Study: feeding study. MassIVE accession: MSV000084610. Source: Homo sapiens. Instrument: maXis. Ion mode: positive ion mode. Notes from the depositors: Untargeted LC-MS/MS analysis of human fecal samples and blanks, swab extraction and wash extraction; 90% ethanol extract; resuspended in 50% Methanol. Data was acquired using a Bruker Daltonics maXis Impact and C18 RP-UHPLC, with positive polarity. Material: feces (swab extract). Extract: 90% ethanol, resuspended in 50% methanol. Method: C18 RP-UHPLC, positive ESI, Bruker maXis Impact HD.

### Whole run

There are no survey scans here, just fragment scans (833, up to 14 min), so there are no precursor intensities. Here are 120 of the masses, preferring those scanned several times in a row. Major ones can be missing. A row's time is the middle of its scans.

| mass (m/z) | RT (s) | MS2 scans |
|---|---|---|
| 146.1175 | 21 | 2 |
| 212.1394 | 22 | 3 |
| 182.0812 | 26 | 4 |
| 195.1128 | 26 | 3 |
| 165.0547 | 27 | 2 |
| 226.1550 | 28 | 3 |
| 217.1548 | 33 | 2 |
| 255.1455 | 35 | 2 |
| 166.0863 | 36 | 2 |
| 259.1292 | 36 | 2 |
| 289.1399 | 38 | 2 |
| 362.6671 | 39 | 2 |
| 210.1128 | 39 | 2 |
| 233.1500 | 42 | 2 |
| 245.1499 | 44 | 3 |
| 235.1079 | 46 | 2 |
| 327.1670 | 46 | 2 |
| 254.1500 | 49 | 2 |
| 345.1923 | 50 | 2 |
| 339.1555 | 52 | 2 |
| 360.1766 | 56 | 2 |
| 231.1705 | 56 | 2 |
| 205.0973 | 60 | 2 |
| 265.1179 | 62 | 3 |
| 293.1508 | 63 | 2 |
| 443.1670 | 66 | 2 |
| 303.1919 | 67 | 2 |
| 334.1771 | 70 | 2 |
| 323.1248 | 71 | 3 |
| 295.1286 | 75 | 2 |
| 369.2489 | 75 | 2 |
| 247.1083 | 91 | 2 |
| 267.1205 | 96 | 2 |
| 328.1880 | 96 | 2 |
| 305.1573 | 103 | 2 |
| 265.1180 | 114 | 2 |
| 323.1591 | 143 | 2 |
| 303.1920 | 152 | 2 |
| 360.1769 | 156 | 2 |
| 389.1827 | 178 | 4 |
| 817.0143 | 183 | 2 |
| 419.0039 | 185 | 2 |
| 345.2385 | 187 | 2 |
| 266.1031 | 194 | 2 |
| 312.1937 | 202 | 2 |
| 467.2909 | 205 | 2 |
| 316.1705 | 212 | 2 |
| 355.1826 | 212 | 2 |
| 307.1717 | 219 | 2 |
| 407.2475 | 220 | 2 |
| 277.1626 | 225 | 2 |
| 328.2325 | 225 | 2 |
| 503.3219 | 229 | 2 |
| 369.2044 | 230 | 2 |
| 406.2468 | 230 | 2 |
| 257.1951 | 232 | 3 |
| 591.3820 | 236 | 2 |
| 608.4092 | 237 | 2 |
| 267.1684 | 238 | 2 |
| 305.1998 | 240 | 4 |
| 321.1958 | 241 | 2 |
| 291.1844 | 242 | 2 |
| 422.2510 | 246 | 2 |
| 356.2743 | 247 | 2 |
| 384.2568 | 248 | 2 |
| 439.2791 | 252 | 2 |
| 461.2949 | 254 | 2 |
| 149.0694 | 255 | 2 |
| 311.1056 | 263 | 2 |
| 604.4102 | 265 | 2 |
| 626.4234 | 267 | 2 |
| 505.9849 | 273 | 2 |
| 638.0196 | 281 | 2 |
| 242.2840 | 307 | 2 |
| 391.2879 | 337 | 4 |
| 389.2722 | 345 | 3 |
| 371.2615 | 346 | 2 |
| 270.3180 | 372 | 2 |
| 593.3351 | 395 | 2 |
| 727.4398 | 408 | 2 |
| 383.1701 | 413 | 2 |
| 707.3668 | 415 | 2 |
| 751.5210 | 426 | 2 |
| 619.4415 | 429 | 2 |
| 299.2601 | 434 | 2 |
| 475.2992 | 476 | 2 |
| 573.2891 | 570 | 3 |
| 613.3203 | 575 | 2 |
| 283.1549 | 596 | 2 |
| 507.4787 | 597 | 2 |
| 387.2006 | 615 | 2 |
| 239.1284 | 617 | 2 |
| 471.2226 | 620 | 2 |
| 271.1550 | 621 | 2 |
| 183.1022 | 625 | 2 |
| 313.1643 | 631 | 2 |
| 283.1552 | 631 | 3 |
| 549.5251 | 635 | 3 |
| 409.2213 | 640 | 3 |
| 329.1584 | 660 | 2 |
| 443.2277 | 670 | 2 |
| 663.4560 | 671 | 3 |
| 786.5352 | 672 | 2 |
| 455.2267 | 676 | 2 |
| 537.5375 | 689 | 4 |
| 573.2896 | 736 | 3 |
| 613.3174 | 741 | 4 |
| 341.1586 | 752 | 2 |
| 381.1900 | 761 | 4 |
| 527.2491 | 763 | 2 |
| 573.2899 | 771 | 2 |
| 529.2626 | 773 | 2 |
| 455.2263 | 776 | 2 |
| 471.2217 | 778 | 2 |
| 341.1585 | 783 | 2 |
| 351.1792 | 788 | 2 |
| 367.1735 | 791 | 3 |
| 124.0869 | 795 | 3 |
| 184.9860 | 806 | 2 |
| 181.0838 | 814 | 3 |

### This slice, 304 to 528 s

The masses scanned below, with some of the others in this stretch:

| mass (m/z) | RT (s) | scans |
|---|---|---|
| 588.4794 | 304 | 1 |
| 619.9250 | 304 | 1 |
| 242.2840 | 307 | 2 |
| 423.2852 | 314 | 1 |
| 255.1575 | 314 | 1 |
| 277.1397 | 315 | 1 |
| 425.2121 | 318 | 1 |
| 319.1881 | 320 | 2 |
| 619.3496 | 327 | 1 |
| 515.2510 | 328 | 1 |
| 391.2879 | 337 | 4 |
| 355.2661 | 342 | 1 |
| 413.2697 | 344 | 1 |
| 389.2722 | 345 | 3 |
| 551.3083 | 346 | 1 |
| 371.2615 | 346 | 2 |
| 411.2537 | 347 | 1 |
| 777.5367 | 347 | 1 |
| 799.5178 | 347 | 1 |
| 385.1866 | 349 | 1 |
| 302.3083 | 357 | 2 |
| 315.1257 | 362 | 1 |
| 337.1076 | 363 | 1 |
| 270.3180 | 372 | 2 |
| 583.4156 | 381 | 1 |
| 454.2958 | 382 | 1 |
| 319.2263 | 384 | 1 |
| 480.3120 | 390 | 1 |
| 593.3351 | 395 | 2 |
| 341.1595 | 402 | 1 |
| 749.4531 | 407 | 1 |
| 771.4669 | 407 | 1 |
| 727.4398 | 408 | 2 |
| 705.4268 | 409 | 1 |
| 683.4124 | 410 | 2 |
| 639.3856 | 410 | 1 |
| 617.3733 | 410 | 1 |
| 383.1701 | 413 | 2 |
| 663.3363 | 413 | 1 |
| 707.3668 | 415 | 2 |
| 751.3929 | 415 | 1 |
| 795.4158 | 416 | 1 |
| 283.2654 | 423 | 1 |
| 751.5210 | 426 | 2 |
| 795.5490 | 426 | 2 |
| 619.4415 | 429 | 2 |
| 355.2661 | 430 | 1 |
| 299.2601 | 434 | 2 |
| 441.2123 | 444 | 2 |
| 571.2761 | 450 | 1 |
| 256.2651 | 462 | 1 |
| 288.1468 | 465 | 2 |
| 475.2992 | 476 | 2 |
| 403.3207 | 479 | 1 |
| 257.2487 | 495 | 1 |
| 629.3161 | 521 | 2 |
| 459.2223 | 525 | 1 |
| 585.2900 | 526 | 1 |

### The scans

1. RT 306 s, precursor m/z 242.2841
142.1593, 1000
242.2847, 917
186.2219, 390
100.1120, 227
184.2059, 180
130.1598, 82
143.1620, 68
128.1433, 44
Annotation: Best structure, with high confidence: Tetrabutylammonium, CCCC[N+](CCCC)(CCCC)CCCC (C16H36N, [M]+).
Structure candidates for C16H36N [M]+, most likely first: Tetrabutylammonium, CCCC[N+](CCCC)(CCCC)CCCC (0.97); none of these (0.03)
Annotated peaks: 242.2847 C16H36N+ (precursor); 186.2219 C12H28N+ loss of C4H8; 184.2059 C12H26N+ loss of C4H10; 142.1593 C9H20N+; 130.1598 C8H20N+; 128.1433 C8H18N+; 100.1120 C6H14N+

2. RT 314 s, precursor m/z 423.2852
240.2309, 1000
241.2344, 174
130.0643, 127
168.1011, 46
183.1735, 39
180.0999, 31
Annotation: [M+H]+ of C20H42N2O5S; probably CCCCCCCCCCCC(=O)NCCC[N+](C)(C)CC(O)CS(=O)(=O)[O-] or a near isomer.
Annotated peaks: 240.2309 C15H30NO+; 168.1011 C9H14NO2+; 130.0643 C9H8N+

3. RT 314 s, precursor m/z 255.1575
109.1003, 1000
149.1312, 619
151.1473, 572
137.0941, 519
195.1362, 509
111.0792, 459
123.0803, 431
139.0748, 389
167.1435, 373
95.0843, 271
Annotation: Ion C14H23O4+, likely [M+H]+ of C14H22O4; structure open. This scan alone may not settle the call.
Annotated peaks: 195.1362 C12H19O2+ loss of C2H4O2; 167.1435 C11H19O+ loss of C3H4O3; 151.1473 C11H19+; 149.1312 C11H17+; 139.0748 C8H11O2+; 111.0792 C7H11O+; 109.1003 C8H13+; 95.0843 C7H11+

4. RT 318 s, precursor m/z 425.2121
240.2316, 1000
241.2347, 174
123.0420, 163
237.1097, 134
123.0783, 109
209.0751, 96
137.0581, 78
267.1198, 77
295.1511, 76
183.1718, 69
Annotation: Tentative formulas, best first: C17H33N2O10+ 0.18.

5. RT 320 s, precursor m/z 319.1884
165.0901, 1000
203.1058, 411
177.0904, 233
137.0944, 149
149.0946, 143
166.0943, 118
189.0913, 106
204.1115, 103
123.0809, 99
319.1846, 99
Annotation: Ion C19H27O4+, likely [M+H]+ of C19H26O4; structure open.
Annotated peaks: 203.1058 C13H15O2+; 189.0913 C12H13O2+; 177.0904 C11H13O2+; 165.0901 C10H13O2+; 149.0946 C10H13O+; 137.0944 C9H13O+

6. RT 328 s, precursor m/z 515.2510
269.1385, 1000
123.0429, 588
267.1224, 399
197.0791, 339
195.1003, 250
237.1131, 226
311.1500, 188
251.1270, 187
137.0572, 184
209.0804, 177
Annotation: Best ion formula, uncertain: C21H35N6O9+. The call may need more than this one scan.

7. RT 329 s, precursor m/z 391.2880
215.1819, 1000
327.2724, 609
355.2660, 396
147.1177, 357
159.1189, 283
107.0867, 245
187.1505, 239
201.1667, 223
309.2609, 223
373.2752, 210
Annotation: [M+H]+, C24H38O4, C1(O)CCC2(C)C(CCC3C2CC(=O)C2(C)C(C(C)CCC(=O)O)CCC32)C1, 12-Ketolithocholic acid [level 2].
Annotated peaks: 373.2752 C24H37O3+ loss of H2O; 355.2660 C24H35O2+ loss of 2 H2O; 309.2609 C23H33+; 215.1819 C16H23+; 147.1177 C11H15+; 107.0867 C8H11+

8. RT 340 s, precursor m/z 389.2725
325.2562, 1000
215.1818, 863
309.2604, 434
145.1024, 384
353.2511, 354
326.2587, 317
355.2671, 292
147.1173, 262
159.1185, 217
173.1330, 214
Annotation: [M+H-2H2O]+ of C24H40O6; a weak lead is 2b-Hydroxycholate, CC(CCC(=O)O)C1CCC2C3C(O)CC4CC(O)C(O)CC4(C)C3CC(O)C12C or something close to it. This scan alone may not settle the call.
Annotated peaks: 353.2511 C24H33O2+ loss of 2 H2O; 325.2562 C23H33O+ loss of CH2O2 + H2O; 309.2604 C23H33+ loss of CH4O4; 215.1818 C16H23+; 173.1330 C13H17+; 159.1185 C12H15+; 147.1173 C11H15+; 145.1024 C11H13+

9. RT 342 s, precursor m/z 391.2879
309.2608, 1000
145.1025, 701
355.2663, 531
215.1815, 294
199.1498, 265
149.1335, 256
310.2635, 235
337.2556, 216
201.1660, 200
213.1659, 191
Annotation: 12-Ketolithocholic acid, C24H38O4, [M+H]+, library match (level 2). SMILES CC(CCC(=O)O)C1CCC2C3CCC4CC(O)CCC4(C)C3CC(=O)C12C.
Annotated peaks: 355.2663 C24H35O2+ loss of 2 H2O; 337.2556 C24H33O+ loss of 3 H2O; 309.2608 C23H33+; 215.1815 C16H23+; 213.1659 C16H21+; 201.1660 C15H21+; 199.1498 C15H19+; 149.1335 C11H17+; 145.1025 C11H13+

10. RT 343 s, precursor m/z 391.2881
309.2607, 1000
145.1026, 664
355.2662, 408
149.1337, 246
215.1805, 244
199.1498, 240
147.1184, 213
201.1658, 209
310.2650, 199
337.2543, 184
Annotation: Neutral formula C24H38O4 ([M+H]+); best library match 12-Ketolithocholic acid, SMILES CC(CCC(=O)O)C1CCC2C3CCC4CC(O)CCC4(C)C3CC(=O)C12C.
Annotated peaks: 355.2662 C24H35O2+ loss of 2 H2O; 337.2543 C24H33O+ loss of 3 H2O; 309.2607 C23H33+; 215.1805 C16H23+; 201.1658 C15H21+; 199.1498 C15H19+; 149.1337 C11H17+; 147.1184 C11H15+; 145.1026 C11H13+

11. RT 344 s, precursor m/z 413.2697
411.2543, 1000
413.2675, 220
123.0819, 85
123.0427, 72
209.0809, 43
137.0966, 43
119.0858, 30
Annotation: Best ion formula, uncertain: C24H38NaO4+.

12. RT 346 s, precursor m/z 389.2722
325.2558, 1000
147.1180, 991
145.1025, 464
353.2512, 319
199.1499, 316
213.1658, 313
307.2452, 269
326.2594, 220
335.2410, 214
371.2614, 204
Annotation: The ion is C24H37O4+.
Annotated peaks: 371.2614 C24H35O3+ loss of H2O; 353.2512 C24H33O2+ loss of 2 H2O; 335.2410 C24H31O+ loss of 3 H2O; 325.2558 C23H33O+ loss of CH2O2 + H2O; 307.2452 C23H31+; 213.1658 C16H21+; 199.1499 C15H19+; 147.1180 C11H15+; 145.1025 C11H13+

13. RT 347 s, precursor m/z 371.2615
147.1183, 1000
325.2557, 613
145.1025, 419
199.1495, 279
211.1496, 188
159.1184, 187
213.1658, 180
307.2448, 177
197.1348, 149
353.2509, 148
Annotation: Best ion formula, uncertain: C24H35O3+. This scan alone may not settle the call.
Annotated peaks: 353.2509 C24H33O2+ loss of H2O; 325.2557 C23H33O+ loss of CH2O2; 307.2448 C23H31+ loss of CH2O2 + H2O; 213.1658 C16H21+; 211.1496 C16H19+; 199.1495 C15H19+; 197.1348 C15H17+; 159.1184 C12H15+; 147.1183 C11H15+; 145.1025 C11H13+

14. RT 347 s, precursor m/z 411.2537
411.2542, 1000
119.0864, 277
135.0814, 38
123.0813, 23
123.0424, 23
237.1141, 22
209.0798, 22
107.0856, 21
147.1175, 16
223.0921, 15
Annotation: [M+Na]+ of C24H36O4; best candidate, uncertain: 3,12-Diketocholanic acid, CC(CCC(=O)O)C1CCC2C3CCC4CC(=O)CCC4(C)C3CC(=O)C12C. Another ion of the same compound would help confirm this.
Annotated peaks: 411.2542 C24H36NaO4+ (precursor); 237.1141 C13H17O4+; 223.0921 C10H16NaO4+; 147.1175 C11H15+; 135.0814 C9H11O+; 119.0864 C9H11+; 107.0856 C8H11+

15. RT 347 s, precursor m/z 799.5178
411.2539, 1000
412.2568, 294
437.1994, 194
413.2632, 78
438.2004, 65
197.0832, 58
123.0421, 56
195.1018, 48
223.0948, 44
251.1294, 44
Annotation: Appears at about the same time as scan 14, and together they fit one molecule, C24H36O4, as [M+Na]+ there and [2M+Na]+ here. That would make the ion C48H72NaO8+.
Annotated peaks: 437.1994 C26H29O6+; 251.1294 C14H19O4+; 197.0832 C10H13O4+; 195.1018 C11H15O3+; 123.0421 C5H8NaO2+

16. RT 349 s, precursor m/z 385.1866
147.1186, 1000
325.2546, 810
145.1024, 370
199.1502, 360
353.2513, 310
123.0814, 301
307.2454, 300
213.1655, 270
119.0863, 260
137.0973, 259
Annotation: Not annotated.

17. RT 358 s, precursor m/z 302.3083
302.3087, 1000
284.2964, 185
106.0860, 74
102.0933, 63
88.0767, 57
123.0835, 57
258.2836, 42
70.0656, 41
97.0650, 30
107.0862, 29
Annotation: Ion C18H40NO2+, likely [M+H]+ of C18H39NO2; structure open.
Structure candidates for C18H39NO2 [M+H]+, most likely first: 2,2'-(Tetradecylimino)diethanol, CCCCCCCCCCCCCCN(CCO)CCO (0.27); none of these (0.73)
Annotated peaks: 302.3087 C18H40NO2+ (precursor); 284.2964 C18H38NO+ loss of H2O; 107.0862 C8H11+; 106.0860 C4H12NO2+; 97.0650 C6H9O+; 88.0767 C4H10NO+; 70.0656 C4H8N+

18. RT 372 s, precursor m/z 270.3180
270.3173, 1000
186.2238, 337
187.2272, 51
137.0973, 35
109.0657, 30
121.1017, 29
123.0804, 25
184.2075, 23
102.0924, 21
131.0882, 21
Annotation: Best ion formula, uncertain: C18H40N+. This scan alone may not settle the call.
Annotated peaks: 270.3173 C18H40N+ (precursor); 186.2238 C12H28N+ loss of C6H12; 184.2075 C12H26N+ loss of C6H14

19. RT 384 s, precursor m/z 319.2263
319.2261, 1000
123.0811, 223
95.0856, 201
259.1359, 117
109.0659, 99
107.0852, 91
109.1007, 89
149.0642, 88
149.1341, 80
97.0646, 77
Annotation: Best ion formula, uncertain: C20H31O3+.
Annotated peaks: 319.2261 C20H31O3+ (precursor); 149.1341 C11H17+; 109.1007 C8H13+; 109.0659 C7H9O+; 107.0852 C8H11+; 97.0646 C6H9O+; 95.0856 C7H11+

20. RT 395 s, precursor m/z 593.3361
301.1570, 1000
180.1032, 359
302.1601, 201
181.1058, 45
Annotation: The ion is C33H45N4O6+.
Annotated peaks: 180.1032 C10H14NO2+

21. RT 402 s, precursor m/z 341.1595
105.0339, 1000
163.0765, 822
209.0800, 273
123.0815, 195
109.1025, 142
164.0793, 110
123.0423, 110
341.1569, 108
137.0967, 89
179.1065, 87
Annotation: Low-mass fragments fit 109.1025 C8H13+.

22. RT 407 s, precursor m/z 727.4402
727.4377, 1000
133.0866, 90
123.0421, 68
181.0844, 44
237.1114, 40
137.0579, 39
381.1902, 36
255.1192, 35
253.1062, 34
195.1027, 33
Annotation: Tentative formulas, best first: C40H64NaO10+ 0.11.

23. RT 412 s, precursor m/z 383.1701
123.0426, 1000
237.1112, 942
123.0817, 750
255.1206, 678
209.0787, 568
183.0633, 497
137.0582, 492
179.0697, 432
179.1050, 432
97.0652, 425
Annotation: Best ion formula, uncertain: C19H27O8+.
Annotated peaks: 255.1206 C13H19O5+; 237.1112 C13H17O4+; 209.0787 C11H13O4+; 183.0633 C9H11O4+; 179.1050 C11H15O2+; 179.0697 C10H11O3+; 137.0582 C8H9O2+; 123.0426 C7H7O2+; 97.0652 C6H9O+

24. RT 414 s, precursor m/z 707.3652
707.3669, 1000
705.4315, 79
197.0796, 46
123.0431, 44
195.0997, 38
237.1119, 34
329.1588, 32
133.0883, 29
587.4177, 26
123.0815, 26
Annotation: No annotation.

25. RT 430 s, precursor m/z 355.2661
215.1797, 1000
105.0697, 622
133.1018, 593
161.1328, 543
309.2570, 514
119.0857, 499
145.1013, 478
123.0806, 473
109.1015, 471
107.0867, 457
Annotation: Best ion formula, uncertain: C24H35O2+.
Annotated peaks: 309.2570 C23H33+ loss of CH2O2; 215.1797 C16H23+; 161.1328 C12H17+; 145.1013 C11H13+; 133.1018 C10H13+; 119.0857 C9H11+; 109.1015 C8H13+; 107.0867 C8H11+; 105.0697 C8H9+

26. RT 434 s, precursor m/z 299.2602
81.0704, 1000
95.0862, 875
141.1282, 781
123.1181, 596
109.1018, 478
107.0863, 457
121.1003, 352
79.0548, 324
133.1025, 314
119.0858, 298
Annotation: [M+H]+ of C18H34O3; best candidate, uncertain: 10-Oxooctadecanoic acid, CCCCCCCCC(=O)CCCCCCCCC(=O)O. Class: Fatty Acyls.
Structure candidates for C18H34O3 [M+H]+, most likely first: 10-Oxooctadecanoic acid, CCCCCCCCC(=O)CCCCCCCCC(=O)O (0.63); none of these (0.37)
Annotated peaks: 141.1282 C9H17O+; 133.1025 C10H13+; 123.1181 C9H15+; 121.1003 C9H13+; 119.0858 C9H11+; 109.1018 C8H13+; 107.0863 C8H11+; 95.0862 C7H11+; 81.0704 C6H9+; 79.0548 C6H7+

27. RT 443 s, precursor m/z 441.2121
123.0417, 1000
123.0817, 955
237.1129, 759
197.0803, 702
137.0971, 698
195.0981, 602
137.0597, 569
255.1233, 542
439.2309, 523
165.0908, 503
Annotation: Tentative formulas, best first: C20H34NaO9+ 0.09.

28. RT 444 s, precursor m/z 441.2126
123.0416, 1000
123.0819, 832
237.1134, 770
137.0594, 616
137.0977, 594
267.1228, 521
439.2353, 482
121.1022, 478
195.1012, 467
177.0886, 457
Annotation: Low-mass fragments fit 137.0977 C9H13O+, 121.1022 C9H13+.

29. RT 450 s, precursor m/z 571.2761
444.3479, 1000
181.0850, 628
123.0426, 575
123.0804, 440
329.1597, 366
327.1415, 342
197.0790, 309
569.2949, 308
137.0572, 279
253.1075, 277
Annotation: Best ion formula, uncertain: C28H43O12+.
Annotated peaks: 329.1597 C16H25O7+; 327.1415 C16H23O7+; 253.1075 C13H17O5+; 197.0790 C10H13O4+; 181.0850 C10H13O3+; 123.0426 C7H7O2+

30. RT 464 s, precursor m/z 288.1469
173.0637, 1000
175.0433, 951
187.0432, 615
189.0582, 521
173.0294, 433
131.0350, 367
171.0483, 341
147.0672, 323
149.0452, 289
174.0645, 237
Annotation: Unknown.

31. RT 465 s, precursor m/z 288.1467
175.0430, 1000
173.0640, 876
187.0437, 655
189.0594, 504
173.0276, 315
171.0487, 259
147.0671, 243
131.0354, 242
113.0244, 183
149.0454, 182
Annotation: Low-mass fragments fit 113.0244 C5H5O3+.

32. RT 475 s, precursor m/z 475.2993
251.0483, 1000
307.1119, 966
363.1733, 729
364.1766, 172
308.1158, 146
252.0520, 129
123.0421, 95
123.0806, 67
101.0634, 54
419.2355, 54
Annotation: Ion C28H44O4P+, likely [M+H]+ of C28H43O4P; structure open. Class: Organic phosphoric acids and derivatives.
Annotated peaks: 419.2355 C24H36O4P+ loss of C4H8; 363.1733 C20H28O4P+; 307.1119 C16H20O4P+

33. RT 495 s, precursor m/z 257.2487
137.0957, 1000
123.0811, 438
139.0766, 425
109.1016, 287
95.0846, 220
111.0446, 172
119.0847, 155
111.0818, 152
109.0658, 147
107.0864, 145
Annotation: Ion C16H33O2+, likely [M+H]+ of C16H32O2; structure open.

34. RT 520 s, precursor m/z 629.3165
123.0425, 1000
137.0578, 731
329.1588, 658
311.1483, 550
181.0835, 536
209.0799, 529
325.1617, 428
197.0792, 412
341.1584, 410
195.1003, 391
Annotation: Tentative formulas, best first: C29H50NaO13+ 0.10.

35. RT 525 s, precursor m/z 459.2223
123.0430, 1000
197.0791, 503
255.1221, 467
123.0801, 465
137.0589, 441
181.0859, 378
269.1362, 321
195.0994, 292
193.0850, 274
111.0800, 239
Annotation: Tentative formulas, best first: C22H35O10+ 0.30; C20H36NaO10+ 0.12.

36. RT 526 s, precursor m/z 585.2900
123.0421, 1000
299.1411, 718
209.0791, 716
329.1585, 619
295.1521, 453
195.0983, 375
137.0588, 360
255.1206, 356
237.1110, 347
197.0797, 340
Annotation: Tentative formulas, best first: C27H46NaO12+ 0.11.

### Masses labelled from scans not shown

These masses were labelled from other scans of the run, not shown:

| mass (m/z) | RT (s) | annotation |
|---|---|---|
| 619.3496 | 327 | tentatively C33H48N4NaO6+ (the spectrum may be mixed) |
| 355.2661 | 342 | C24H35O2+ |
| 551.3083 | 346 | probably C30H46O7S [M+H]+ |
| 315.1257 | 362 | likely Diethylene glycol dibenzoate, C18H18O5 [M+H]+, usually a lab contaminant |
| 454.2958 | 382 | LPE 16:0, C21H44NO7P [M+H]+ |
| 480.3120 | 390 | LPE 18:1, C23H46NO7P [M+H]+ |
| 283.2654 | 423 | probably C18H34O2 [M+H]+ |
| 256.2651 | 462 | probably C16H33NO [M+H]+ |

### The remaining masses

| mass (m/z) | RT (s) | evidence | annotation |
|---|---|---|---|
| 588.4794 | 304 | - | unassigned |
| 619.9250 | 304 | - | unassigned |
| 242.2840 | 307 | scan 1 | Tetrabutylammonium, C16H36N [M]+, usually a lab contaminant |
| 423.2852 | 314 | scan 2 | likely CCCCCCCCCCCC(=O)NCCC[N+](C)(C)CC(O)CS(=O)(=O)[O-] or an isomer, C20H42N2O5S [M+H]+, usually a lab contaminant |
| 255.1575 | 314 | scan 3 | probably C14H22O4 [M+H]+ |
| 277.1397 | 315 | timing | probably [M+Na]+ of the molecule that gives 255.1575 (C14H22O4) |
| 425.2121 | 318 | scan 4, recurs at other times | unassigned (perhaps background, or a peak's tail) |
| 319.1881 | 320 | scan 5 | probably C19H26O4 [M+H]+ |
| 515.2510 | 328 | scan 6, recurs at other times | tentatively C21H35N6O9+ (perhaps background, or a peak's tail) |
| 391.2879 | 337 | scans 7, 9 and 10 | putatively 12-Ketolithocholic acid, C24H38O4 [M+H]+ |
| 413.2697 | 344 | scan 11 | tentatively C24H38NaO4+ |
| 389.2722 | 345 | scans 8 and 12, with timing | tentatively 2b-Hydroxycholate or an isomer, C24H40O6 [M+H-2H2O]+, though it may just be [M+H]+ of the molecule that gives 411.2537 (tentatively 3,12-Diketocholanic acid) |
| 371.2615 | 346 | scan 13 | tentatively C24H35O3+ |
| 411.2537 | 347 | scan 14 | tentatively 3,12-Diketocholanic acid, C24H36O4 [M+Na]+ |
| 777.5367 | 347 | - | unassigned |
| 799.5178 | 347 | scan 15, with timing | probably [2M+Na]+ of the molecule that gives 411.2537 (tentatively 3,12-Diketocholanic acid) |
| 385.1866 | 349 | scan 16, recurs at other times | unassigned (perhaps background, or a peak's tail) |
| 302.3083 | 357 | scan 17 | probably C18H39NO2 [M+H]+ |
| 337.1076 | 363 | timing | probably [M+Na]+ of the molecule that gives 315.1257 (likely Diethylene glycol dibenzoate), usually a lab contaminant |
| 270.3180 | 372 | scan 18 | tentatively C18H40N+ |
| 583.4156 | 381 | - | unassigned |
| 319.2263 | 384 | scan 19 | tentatively C20H31O3+ |
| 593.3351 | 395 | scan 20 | C33H45N4O6+ |
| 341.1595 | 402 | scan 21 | unassigned |
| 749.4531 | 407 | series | likely a PEG-type polymer or detergent, in a series with steps of C2H4O |
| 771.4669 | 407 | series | likely a PEG-type polymer or detergent, in a series with steps of C2H4O |
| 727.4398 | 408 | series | likely a PEG-type polymer or detergent, in a series with steps of C2H4O |
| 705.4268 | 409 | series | likely a PEG-type polymer or detergent, in a series with steps of C2H4O |
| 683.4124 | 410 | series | likely a PEG-type polymer or detergent, in a series with steps of C2H4O |
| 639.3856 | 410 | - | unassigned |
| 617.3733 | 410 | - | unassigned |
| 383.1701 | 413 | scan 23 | tentatively C19H27O8+ |
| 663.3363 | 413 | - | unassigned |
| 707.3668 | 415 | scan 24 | unassigned |
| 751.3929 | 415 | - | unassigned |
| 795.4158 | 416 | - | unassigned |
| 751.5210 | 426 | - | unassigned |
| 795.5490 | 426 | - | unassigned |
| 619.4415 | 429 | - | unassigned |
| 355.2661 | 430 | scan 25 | tentatively C24H35O2+ |
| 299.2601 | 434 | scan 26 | tentatively 10-Oxooctadecanoic acid, C18H34O3 [M+H]+ |
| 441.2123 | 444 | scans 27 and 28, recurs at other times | unassigned (perhaps background, or a peak's tail) |
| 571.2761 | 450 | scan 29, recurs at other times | tentatively C28H43O12+ (perhaps background, or a peak's tail) |
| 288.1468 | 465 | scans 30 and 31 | unassigned |
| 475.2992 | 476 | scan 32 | probably C28H43O4P [M+H]+ |
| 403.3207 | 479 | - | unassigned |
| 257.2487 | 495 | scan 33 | probably C16H32O2 [M+H]+ |
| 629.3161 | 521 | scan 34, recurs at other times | unassigned (perhaps background, or a peak's tail) |
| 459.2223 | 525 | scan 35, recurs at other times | unassigned (perhaps background, or a peak's tail) |
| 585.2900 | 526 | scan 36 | unassigned |

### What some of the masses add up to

- At 314 s, 2 masses probably come from one molecule, C14H22O4: 255.1575 [M+H]+ and 277.1397 [M+Na]+.
- At 347 s, 2 masses probably come from one molecule, tentatively 3,12-Diketocholanic acid (C24H36O4): 411.2537 [M+Na]+ and 799.5178 [2M+Na]+.
- At 362 s, 2 masses probably come from one molecule, likely Diethylene glycol dibenzoate (C18H18O5), usually a lab contaminant: 315.1257 [M+H]+ and 337.1076 [M+Na]+.